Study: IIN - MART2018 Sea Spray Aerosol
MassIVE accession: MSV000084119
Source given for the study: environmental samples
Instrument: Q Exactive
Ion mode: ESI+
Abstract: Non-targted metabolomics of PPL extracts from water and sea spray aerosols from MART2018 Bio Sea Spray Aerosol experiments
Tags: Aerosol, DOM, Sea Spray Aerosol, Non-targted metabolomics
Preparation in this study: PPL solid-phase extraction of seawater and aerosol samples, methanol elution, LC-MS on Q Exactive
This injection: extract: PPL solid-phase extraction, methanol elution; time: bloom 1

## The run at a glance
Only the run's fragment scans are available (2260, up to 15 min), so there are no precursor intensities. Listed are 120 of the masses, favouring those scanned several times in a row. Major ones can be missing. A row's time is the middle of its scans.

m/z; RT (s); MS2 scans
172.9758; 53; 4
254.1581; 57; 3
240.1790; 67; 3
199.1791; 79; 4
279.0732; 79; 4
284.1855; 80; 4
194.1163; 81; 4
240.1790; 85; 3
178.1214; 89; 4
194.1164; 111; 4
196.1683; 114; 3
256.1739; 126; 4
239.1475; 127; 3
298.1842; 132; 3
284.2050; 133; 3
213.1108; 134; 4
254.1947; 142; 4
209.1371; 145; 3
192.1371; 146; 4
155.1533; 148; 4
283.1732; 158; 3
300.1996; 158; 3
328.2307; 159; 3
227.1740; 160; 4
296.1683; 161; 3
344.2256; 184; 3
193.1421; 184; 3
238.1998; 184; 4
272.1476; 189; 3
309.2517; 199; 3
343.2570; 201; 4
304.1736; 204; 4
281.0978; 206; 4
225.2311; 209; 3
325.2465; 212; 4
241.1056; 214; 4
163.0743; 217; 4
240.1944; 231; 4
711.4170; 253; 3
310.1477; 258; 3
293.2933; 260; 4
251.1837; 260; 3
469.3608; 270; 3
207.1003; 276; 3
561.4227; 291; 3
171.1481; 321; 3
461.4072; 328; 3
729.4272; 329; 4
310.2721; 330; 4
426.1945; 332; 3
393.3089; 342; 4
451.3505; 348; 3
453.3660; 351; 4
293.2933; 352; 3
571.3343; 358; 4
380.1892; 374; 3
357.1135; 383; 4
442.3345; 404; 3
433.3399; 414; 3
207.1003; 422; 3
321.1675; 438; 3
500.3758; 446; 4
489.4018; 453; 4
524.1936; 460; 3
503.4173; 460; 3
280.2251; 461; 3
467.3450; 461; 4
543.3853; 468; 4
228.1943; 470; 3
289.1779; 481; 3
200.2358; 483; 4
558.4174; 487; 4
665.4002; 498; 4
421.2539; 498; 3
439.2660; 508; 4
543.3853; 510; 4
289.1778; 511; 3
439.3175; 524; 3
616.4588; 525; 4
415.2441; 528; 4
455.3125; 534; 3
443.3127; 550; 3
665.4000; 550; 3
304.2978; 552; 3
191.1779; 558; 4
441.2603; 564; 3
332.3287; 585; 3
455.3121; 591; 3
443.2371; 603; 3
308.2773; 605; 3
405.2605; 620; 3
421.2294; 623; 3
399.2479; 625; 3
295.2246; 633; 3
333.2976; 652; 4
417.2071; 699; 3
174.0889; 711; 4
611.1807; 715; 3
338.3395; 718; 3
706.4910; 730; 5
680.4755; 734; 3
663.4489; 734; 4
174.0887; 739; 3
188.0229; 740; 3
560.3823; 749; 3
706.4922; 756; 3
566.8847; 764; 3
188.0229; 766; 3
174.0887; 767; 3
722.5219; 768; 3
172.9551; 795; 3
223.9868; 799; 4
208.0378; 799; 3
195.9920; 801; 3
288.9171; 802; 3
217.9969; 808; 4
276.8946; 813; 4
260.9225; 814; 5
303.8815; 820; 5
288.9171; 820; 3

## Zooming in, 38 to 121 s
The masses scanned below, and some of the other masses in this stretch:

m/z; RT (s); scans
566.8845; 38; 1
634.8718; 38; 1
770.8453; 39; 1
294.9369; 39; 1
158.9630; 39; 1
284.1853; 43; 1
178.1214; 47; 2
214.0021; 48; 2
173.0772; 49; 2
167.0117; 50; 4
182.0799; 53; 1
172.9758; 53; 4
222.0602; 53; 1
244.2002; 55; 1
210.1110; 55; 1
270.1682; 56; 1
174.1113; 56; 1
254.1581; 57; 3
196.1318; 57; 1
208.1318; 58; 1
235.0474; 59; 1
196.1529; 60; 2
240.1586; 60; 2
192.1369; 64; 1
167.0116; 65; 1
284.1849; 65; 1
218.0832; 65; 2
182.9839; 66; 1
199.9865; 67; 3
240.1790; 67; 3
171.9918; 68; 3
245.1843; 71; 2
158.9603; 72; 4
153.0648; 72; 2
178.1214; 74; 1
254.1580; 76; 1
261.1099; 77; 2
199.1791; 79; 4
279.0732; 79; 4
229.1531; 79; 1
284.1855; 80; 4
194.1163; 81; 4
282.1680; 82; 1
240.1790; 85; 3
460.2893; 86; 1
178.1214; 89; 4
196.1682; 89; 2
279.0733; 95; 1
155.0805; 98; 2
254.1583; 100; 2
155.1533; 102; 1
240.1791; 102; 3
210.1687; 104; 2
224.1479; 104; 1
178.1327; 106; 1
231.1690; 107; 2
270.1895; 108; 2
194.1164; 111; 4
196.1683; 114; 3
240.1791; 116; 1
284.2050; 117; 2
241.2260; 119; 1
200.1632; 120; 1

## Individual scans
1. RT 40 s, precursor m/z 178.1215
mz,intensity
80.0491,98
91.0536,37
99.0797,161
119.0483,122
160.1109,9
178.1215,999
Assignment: Ion C11H16NO+, likely [M+H]+ of C11H15NO; structure open. (p = 0.93).
Peak formulas, by exact mass:
80.0491 C5H6N+ (loss of C6H10O)
91.0536 C7H7+ (loss of C4H9NO)
99.0797 C6H11O+ (loss of C5H5N)
119.0483 C8H7O+ (loss of C3H9N)
160.1109 C11H14N+ (loss of H2O)
178.1215 precursor

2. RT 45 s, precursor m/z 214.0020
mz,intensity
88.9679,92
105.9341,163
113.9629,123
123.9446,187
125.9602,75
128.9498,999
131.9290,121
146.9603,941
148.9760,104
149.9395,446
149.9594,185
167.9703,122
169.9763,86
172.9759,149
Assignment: Likely inorganic or metal-containing ion. (p = 0.80)

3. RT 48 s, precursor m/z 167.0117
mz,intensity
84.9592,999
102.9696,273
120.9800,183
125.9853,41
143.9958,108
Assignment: Likely inorganic or metal-containing ion. (p = 0.80)

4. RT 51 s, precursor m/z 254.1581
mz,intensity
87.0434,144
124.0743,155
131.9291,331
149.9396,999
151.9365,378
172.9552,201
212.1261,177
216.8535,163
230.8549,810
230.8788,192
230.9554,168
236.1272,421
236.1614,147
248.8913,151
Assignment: Ion formula probably C10H24NO6+. The call may need more than this one scan.

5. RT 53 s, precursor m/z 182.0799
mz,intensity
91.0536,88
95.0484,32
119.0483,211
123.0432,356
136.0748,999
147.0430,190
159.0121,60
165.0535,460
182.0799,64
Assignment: Putatively Tyrosine (C9H11NO3, [M+H]+): NC(Cc1ccc(O)cc1)C(=O)O. Class: Organic acids and derivatives > Carboxylic acids and derivatives.
Peak formulas, by exact mass:
91.0536 C7H7+ (loss of C2H5NO3)
95.0484 C6H7O+ (loss of C3H5NO2)
119.0483 C8H7O+ (loss of CH5NO2)
123.0432 C7H7O2+ (loss of C2H5NO)
136.0748 C8H10NO+ (loss of CH2O2)
147.0430 C9H7O2+ (loss of H2O + NH3)
165.0535 C9H9O3+ (loss of NH3)
182.0799 precursor

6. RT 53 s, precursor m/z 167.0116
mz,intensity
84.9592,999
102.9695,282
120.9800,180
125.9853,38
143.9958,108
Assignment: Likely inorganic or metal-containing ion. (p = 0.80)

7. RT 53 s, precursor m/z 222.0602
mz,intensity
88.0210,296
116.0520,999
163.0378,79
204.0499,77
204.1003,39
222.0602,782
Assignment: Ion C8H16NO2S2+, likely [M+H]+ of C8H15NO2S2; structure open. (p = 0.99). Class: Carboxylic acids and derivatives.
Structure candidates for C8H15NO2S2 [M+H]+, most likely first:
3-(diethylcarbamothioylsulfanyl)propanoic acid, CCN(CC)C(=S)SCCC(=O)O: 48%
none of these: 52%
Peak formulas, by exact mass:
88.0210 C3H6NS+ (loss of C5H10O2S)
116.0520 C5H10NS+ (loss of C3H6O2S)
204.0499 C8H14NOS2+ (loss of H2O)
222.0602 precursor

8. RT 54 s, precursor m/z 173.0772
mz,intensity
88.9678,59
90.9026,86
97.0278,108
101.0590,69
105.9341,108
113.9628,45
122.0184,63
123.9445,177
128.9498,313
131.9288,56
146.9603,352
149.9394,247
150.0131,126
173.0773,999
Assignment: Ion formula C6H14NaO4+; adduct and structure open. This ion alone may not settle the call. Much of the strong signal is not assigned to this ion.

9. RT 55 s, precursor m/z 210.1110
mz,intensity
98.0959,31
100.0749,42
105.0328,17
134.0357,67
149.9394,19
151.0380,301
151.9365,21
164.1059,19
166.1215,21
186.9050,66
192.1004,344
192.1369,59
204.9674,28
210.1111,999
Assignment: Ion formula C11H16NO3+; adduct and structure open. (p = 0.99).
Peak formulas, by exact mass:
98.0959 C6H12N+ (loss of C5H4O3)
100.0749 C5H10NO+ (loss of C6H6O2)
105.0328 C7H5O+ (loss of C4H11NO2)
134.0357 C8H6O2+•
151.0380 C8H7O3+ (loss of C3H9N)
164.1059 C10H14NO+ (loss of CH2O2)
166.1215 C10H16NO+ (loss of CO2)
192.1004 C11H14NO2+ (loss of H2O)
210.1111 precursor

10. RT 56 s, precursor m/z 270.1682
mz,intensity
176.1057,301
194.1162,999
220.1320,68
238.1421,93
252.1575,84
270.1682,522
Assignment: Ion C14H24NO4+, likely [M+H]+ of C14H23NO4; structure open. (p = 0.75).
Peak formulas, by exact mass:
176.1057 C11H14NO+
194.1162 C11H16NO2+ (loss of C3H8O2)
220.1320 C13H18NO2+
238.1421 C13H20NO3+ (loss of CH4O)
252.1575 C14H22NO3+ (loss of H2O)
270.1682 precursor

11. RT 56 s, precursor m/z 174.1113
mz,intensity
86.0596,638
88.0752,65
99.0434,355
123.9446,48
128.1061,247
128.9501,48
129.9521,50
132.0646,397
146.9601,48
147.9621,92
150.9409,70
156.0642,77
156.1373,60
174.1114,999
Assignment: Ion C8H16NO3+, likely [M+H]+ of C8H15NO3; structure open. (p = 0.94).
Peak formulas, by exact mass:
86.0596 C4H8NO+ (loss of C4H8O2)
88.0752 C4H10NO+ (loss of C4H6O2)
99.0434 C5H7O2+ (loss of C3H9NO)
128.1061 C7H14NO+ (loss of CH2O2)
132.0646 C5H10NO3+ (loss of C3H6)
174.1114 precursor

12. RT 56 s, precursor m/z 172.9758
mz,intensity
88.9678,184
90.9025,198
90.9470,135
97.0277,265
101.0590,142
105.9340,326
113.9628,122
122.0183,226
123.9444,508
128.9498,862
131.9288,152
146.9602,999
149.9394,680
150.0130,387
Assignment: Likely inorganic or metal-containing ion. (p = 0.80)

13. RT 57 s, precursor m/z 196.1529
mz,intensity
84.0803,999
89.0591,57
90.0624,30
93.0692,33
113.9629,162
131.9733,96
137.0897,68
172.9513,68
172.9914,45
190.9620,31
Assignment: Ion formula probably C8H22NO4+. The call may need more than this one scan. (p = 0.68).
Peak formulas, by exact mass:
89.0591 C4H9O2+

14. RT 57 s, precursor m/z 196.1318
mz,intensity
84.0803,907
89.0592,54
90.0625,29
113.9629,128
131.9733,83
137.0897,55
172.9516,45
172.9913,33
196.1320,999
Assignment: Ion formula C11H18NO2+; adduct and structure open. (p = 0.98).
Peak formulas, by exact mass:
84.0803 C5H10N+ (loss of C6H8O2)
196.1320 precursor

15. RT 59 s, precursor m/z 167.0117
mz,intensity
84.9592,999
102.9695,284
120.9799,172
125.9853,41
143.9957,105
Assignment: Likely inorganic or metal-containing ion. (p = 0.80)

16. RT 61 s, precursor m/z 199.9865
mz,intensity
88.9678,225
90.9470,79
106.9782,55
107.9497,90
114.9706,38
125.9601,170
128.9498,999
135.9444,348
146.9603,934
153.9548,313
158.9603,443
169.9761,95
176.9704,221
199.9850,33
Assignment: Likely inorganic or metal-containing ion. (p = 0.80)

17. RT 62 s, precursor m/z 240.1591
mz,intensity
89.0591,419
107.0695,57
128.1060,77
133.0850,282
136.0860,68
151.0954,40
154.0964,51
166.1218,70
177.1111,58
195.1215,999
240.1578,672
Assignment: Small ions: 166.1218 C10H16NO+, 133.0850 C6H13O3+, 128.1060 C7H14NO+, 107.0695 C4H11O3+, 89.0591 C4H9O2+. Possible markers: 133.0850 (polyethylene glycol unit), 89.0591 (polyethylene glycol unit).

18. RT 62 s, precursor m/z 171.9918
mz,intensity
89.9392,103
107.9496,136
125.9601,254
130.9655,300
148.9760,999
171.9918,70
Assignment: Likely inorganic or metal-containing ion. (p = 0.80)

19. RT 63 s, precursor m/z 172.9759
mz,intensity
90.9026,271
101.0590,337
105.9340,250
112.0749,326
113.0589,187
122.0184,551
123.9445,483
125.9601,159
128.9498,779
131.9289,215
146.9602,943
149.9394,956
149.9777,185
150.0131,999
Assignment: Likely inorganic or metal-containing ion. (p = 0.80)

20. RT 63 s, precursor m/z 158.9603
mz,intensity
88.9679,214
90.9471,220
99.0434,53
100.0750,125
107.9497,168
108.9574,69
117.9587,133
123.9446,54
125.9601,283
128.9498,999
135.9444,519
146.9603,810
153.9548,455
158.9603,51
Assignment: Likely inorganic or metal-containing ion. (p = 0.80)

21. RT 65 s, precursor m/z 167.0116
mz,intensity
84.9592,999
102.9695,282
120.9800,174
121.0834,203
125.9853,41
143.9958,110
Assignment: Likely inorganic or metal-containing ion. (p = 0.80)

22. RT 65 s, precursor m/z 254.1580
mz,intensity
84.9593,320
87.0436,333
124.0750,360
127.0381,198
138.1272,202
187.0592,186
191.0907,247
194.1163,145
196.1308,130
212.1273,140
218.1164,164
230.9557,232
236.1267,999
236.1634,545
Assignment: Ion formula C10H24NO6+; adduct and structure open. This scan alone may not settle the call.

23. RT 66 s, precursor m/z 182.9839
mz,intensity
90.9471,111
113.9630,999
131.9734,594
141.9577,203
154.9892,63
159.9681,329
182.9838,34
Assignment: Likely inorganic or metal-containing ion. (p = 0.80)

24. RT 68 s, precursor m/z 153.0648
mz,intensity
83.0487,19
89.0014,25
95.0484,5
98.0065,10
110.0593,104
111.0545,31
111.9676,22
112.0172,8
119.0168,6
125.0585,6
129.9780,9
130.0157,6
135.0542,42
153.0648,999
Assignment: Ion C7H9N2O2+, likely [M+H]+ of C7H8N2O2; structure open. (p = 0.86).
Peak formulas, by exact mass:
83.0487 C5H7O+ (loss of C2H2N2O)
95.0484 C6H7O+ (loss of CH2N2O)
110.0593 C6H8NO+ (loss of HNCO)
111.0545 C5H7N2O+ (loss of C2H2O)
135.0542 C7H7N2O+ (loss of H2O)
153.0648 precursor

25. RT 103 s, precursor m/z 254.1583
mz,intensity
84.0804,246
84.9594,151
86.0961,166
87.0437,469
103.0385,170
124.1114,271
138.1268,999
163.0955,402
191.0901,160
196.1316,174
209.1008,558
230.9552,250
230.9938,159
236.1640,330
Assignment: Ion formula C10H24NO6+; adduct and structure open. (p = 0.97).
Peak formulas, by exact mass:
87.0437 C4H7O2+
103.0385 C4H7O3+
163.0955 C7H15O4+ (loss of C3H9NO2)
191.0901 C8H15O5+
209.1008 C8H17O6+ (loss of C2H7N)

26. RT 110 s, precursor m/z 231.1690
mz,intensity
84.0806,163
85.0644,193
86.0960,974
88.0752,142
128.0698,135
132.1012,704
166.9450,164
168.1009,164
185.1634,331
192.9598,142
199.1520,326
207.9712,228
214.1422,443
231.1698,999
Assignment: Ion C11H23N2O3+, likely [M+H]+ of C11H22N2O3; structure open. (p = 0.95). Class: Carboxylic acids and derivatives.
Peak formulas, by exact mass:
84.0806 C5H10N+ (loss of C6H13NO3)
85.0644 C5H9O+ (loss of C6H14N2O2)
86.0960 C5H12N+ (loss of C6H11NO3)
88.0752 C4H10NO+ (loss of C7H13NO2)
128.0698 C6H10NO2+ (loss of C5H13NO)
132.1012 C6H14NO2+ (loss of C5H9NO)
168.1009 C9H14NO2+
185.1634 C10H21N2O+ (loss of CH2O2)
214.1422 C11H20NO3+ (loss of NH3)
231.1698 precursor

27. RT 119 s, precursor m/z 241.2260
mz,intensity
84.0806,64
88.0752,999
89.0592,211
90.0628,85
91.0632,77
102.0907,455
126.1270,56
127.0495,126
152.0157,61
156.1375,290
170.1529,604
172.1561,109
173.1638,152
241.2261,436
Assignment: Ion formula C14H29N2O+; adduct and structure open. (p = 0.93).
Peak formulas, by exact mass:
84.0806 C5H10N+ (loss of C9H19NO)
88.0752 C4H10NO+ (loss of C10H19N)
102.0907 C5H12NO+ (loss of C9H17N)
126.1270 C8H16N+ (loss of C6H13NO)
156.1375 C9H18NO+ (loss of C5H11N)
170.1529 C10H20NO+ (loss of C4H9N)
173.1638 C9H21N2O+ (loss of C5H8)
241.2261 precursor

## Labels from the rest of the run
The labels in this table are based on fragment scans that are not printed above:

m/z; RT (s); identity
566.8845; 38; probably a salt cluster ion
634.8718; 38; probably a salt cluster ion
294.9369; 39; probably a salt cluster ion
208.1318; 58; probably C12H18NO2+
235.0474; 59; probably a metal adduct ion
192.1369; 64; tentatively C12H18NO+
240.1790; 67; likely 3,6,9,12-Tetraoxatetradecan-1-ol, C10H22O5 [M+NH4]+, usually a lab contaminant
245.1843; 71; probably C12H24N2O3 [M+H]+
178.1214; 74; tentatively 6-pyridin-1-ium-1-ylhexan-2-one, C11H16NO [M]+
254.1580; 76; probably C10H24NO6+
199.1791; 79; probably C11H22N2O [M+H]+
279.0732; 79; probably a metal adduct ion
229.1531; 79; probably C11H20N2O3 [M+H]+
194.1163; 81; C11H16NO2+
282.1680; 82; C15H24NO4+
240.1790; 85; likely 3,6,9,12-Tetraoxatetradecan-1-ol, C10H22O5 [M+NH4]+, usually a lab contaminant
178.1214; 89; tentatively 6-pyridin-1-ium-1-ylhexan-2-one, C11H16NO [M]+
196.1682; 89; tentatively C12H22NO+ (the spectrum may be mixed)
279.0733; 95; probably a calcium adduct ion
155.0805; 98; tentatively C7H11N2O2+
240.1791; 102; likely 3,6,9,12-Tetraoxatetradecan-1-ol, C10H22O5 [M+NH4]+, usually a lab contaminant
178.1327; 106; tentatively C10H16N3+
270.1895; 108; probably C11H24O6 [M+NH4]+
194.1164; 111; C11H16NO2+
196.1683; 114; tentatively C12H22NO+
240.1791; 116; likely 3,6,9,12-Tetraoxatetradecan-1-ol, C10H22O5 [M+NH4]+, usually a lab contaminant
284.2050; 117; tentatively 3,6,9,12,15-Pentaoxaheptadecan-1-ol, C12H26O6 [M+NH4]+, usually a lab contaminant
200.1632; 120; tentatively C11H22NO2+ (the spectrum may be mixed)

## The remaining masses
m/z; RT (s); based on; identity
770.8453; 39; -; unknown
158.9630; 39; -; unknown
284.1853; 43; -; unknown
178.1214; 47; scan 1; probably C11H15NO [M+H]+
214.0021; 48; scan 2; probably an inorganic or metal-containing ion
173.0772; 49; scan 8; probably C6H14NaO4+ (the spectrum may be mixed)
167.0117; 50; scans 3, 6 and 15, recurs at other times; probably an inorganic or metal-containing ion (perhaps background, or a peak's tail)
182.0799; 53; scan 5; putatively Tyrosine, C9H11NO3 [M+H]+
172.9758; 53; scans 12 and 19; probably an inorganic or metal-containing ion
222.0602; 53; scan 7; probably C8H15NO2S2 [M+H]+
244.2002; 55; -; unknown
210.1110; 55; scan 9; C11H16NO3+
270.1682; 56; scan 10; probably C14H23NO4 [M+H]+
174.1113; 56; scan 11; probably C8H15NO3 [M+H]+
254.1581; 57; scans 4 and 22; tentatively C10H24NO6+
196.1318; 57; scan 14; C11H18NO2+
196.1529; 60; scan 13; tentatively C8H22NO4+
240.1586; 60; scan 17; unknown
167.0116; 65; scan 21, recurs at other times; probably an inorganic or metal-containing ion (perhaps background, or a peak's tail)
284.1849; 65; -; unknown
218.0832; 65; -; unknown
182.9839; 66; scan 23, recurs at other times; probably an inorganic or metal-containing ion (perhaps background, or a peak's tail)
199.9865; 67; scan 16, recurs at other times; probably an inorganic or metal-containing ion (perhaps background, or a peak's tail)
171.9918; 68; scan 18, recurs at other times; probably an inorganic or metal-containing ion (perhaps background, or a peak's tail)
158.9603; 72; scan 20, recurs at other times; probably an inorganic or metal-containing ion (perhaps background, or a peak's tail)
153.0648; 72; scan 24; probably C7H8N2O2 [M+H]+
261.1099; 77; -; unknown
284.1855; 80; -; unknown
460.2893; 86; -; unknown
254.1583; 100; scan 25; C10H24NO6+
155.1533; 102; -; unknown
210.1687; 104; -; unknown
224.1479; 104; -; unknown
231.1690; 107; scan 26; probably C11H22N2O3 [M+H]+
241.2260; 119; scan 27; C14H29N2O+